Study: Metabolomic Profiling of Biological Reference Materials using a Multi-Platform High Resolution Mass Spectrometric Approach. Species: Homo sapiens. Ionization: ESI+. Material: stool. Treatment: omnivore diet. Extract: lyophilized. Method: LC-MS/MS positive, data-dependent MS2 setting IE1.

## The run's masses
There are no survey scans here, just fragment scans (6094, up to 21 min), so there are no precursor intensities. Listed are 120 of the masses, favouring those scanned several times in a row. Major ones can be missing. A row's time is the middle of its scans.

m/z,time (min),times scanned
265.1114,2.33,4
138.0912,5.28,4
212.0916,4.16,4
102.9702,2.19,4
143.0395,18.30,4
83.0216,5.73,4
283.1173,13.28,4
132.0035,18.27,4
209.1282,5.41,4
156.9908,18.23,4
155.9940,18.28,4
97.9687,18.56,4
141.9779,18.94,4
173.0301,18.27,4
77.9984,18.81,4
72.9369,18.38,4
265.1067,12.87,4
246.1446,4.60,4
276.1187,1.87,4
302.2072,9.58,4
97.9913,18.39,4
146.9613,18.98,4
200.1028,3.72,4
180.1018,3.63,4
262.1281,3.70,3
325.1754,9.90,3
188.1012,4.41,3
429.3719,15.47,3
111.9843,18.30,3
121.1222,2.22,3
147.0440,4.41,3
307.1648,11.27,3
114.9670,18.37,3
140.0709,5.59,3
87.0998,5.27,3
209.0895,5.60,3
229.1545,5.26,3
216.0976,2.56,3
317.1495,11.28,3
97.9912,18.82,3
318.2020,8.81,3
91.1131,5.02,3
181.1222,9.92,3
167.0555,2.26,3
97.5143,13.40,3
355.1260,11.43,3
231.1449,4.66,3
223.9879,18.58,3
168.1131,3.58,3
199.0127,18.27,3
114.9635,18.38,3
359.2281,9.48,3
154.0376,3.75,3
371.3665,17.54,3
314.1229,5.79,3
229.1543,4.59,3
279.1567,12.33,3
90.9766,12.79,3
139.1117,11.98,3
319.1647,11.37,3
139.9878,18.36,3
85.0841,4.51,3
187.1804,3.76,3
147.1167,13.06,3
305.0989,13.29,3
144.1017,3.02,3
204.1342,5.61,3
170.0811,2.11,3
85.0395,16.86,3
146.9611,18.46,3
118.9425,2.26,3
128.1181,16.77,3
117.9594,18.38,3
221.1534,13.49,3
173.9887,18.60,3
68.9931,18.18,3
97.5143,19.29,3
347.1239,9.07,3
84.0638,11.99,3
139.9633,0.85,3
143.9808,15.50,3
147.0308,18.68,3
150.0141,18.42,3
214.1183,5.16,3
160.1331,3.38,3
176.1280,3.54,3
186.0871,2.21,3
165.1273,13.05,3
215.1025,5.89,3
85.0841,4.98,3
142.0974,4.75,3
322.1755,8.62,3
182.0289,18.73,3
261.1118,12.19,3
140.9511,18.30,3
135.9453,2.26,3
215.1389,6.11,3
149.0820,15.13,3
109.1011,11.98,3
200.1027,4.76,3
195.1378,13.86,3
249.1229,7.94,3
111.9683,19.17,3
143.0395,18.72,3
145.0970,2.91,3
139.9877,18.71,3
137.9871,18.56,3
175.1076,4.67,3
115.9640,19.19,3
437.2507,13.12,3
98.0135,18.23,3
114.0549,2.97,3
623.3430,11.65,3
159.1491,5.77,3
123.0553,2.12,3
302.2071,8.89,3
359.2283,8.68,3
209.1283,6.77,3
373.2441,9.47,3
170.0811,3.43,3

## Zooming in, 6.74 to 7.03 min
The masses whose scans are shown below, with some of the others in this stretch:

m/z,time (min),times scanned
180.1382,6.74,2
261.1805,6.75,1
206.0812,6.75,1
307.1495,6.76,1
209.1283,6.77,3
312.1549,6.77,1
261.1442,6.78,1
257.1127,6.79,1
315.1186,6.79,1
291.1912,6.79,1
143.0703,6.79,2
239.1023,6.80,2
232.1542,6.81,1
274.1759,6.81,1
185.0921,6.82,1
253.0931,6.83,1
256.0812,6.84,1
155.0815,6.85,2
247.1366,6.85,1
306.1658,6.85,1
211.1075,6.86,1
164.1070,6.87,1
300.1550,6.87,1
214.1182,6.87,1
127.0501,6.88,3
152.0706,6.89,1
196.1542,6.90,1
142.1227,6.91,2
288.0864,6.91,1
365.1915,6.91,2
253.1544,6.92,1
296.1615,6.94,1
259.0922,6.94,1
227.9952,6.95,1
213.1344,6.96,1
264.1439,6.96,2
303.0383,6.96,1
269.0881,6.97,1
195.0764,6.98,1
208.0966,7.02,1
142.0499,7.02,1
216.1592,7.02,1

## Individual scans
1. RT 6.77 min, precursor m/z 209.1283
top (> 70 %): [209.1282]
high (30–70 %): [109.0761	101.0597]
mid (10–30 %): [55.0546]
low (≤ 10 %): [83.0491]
Tentative composition C11H17N2O2+.

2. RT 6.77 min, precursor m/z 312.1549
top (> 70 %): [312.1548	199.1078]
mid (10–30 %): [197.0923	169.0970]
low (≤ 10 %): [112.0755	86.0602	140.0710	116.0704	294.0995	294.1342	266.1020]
Tentative composition C14H22N3O5+.
Ranked candidates for C14H21N3O5 [M+H]+: CC(=O)N1CCCC1C(=O)NCC(=O)N1CCCC1C(=O)O (15%); not listed (85%)

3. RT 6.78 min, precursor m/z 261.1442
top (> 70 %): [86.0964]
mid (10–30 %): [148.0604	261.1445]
Likely Leu-Glu, CC(C)CC(N)C(=O)NC(CCC(=O)O)C(=O)O or a close isomer (C11H20N2O5, [M+H]+).

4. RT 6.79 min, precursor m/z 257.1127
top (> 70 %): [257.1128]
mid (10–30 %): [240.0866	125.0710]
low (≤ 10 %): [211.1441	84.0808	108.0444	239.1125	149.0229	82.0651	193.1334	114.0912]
[M+H]+ of C11H16N2O5; best candidate, uncertain: 1-(beta-Ribofuranosyl)-1,4-dihydronicotinamide, NC(=O)C1=CN(C2OC(CO)C(O)C2O)C=CC1.
Ranked candidates for C11H16N2O5 [M+H]+: 1-(beta-Ribofuranosyl)-1,4-dihydronicotinamide, NC(=O)C1=CN(C2OC(CO)C(O)C2O)C=CC1 (55%); NC(=O)C1=CN(C2(O)COC(CO)C2O)C=CC1 (3%); not listed (42%)

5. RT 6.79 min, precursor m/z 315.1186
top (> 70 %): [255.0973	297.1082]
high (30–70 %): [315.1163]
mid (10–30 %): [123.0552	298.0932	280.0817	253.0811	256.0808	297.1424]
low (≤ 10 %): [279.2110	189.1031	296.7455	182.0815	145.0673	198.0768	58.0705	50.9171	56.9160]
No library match. Tentative formulas, best first: C13H19N2O7+ 0.96. The first would be C13H18N2O7 as [M+H]+. Losses from the precursor: NH3 to 298.0932, H2O to 297.1082, H2O + NH3 to 280.0817, C2H4O2 to 255.0973. Small ions: 123.0552 C6H7N2O+.

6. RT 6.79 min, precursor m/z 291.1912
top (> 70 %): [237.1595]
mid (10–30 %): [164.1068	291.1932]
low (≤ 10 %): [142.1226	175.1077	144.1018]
Tentative composition C13H27N2O5+.
Ranked candidates for C13H26N2O5 [M+H]+: CCC(=O)NCCCCCNCC(=O)C(O)C(O)CO (in silico) (13%); not listed (87%)

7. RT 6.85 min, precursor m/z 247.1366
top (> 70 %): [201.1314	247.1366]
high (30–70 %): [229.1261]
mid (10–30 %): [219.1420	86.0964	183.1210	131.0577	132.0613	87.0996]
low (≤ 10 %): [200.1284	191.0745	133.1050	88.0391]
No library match. Formula: undetermined. Losses from the precursor: H2O to 229.1261, CO to 219.1420, CH2O2 to 201.1314, CH2O2 + H2O to 183.1210.

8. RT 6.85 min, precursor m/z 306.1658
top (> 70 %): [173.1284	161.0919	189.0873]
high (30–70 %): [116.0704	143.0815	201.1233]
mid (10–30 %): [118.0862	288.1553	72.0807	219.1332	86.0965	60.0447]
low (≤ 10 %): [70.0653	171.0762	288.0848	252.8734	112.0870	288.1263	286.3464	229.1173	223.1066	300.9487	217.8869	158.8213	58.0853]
Tentatively Ser-Thr-Val, CC(C)C(NC(=O)C(NC(=O)C(N)CO)C(C)O)C(=O)O or a related isomer (C12H23N3O6, [M+H]+).
Ranked candidates for C12H23N3O6 [M+H]+: Ser-Thr-Val, CC(C)C(NC(=O)C(NC(=O)C(N)CO)C(C)O)C(=O)O (36%); not listed (64%)

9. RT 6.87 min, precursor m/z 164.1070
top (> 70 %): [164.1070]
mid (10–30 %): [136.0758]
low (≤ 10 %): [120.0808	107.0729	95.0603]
Composition C10H14NO+; not identified further.

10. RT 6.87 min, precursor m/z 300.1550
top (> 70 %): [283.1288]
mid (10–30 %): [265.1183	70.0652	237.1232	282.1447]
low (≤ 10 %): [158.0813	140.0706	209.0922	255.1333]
Ion C13H22N3O5+, likely [M+H]+ of C13H21N3O5; structure open.

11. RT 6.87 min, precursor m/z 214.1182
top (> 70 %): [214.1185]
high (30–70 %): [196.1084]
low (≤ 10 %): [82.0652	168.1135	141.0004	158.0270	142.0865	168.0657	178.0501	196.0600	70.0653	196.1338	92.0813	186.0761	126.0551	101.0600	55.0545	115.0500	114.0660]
Composition C9H16N3O3+; not identified further.

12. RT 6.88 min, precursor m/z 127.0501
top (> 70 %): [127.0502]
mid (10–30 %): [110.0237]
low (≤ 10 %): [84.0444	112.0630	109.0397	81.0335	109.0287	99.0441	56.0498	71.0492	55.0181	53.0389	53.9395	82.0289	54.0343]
Composition C5H7N2O2+; not identified further.

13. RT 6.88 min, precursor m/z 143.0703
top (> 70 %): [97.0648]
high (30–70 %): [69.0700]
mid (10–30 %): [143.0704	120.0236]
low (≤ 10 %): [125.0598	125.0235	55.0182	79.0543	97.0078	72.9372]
Ion C7H11O3+, likely [M+H]+ of C7H10O3; structure open.

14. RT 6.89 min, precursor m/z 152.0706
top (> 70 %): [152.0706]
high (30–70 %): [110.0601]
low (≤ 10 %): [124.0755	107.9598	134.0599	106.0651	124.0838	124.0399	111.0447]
Composition C8H10NO2+; not identified further.

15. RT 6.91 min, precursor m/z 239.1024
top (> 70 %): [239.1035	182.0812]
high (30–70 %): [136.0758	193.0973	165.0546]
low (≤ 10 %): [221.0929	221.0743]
Level 2: Gly-Tyr | C11H14N2O4 | [M+H]+ | NCC(O)=NC(Cc1ccc(O)cc1)C(=O)O

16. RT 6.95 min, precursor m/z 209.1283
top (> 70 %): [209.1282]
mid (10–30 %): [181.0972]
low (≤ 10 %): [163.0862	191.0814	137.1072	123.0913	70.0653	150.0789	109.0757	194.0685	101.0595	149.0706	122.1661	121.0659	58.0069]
Composition C11H17N2O2+; not identified further.

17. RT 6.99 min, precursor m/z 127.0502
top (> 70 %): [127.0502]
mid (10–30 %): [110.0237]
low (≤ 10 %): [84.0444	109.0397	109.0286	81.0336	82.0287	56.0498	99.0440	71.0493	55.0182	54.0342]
[M+H]+ of Thymine (C5H6N2O2); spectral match. Cc1cnc(O)nc1O

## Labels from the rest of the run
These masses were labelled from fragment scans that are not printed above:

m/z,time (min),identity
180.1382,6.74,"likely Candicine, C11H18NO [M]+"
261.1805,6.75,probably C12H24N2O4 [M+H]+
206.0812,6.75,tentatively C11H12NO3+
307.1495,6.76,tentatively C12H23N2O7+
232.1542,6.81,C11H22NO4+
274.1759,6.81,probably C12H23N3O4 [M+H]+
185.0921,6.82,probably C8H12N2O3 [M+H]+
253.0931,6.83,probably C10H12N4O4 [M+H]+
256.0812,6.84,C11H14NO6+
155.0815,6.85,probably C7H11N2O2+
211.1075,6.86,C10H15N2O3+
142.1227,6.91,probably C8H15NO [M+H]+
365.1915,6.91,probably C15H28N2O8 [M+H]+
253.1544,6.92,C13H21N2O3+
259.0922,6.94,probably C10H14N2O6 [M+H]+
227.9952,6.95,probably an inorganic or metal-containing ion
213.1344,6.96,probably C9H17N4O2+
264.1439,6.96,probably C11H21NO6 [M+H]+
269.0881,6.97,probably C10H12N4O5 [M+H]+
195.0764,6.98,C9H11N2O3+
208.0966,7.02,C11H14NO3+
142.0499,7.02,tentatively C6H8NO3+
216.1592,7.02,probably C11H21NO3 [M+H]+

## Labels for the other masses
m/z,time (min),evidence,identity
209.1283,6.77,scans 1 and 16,tentatively C11H17N2O2+
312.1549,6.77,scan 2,tentatively C14H22N3O5+
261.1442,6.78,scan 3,"likely Leu-Glu or an isomer, C11H20N2O5 [M+H]+"
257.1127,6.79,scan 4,"tentatively 1-(beta-Ribofuranosyl)-1,4-dihydronicotinamide, C11H16N2O5 [M+H]+"
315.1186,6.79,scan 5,unknown
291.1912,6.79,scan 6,tentatively C13H27N2O5+
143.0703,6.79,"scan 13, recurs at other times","probably C7H10O3 [M+H]+ (perhaps background, or a peak's tail)"
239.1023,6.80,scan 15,"putatively Gly-Tyr, C11H14N2O4 [M+H]+"
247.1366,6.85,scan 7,unknown
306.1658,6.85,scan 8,"tentatively Ser-Thr-Val or an isomer, C12H23N3O6 [M+H]+"
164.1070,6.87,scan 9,C10H14NO+
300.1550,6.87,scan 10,probably C13H21N3O5 [M+H]+
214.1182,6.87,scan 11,C9H16N3O3+
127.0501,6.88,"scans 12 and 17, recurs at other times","putatively Thymine, C5H6N2O2 [M+H]+ (perhaps background, or a peak's tail)"
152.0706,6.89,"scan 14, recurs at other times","C8H10NO2+ (perhaps background, or a peak's tail)"
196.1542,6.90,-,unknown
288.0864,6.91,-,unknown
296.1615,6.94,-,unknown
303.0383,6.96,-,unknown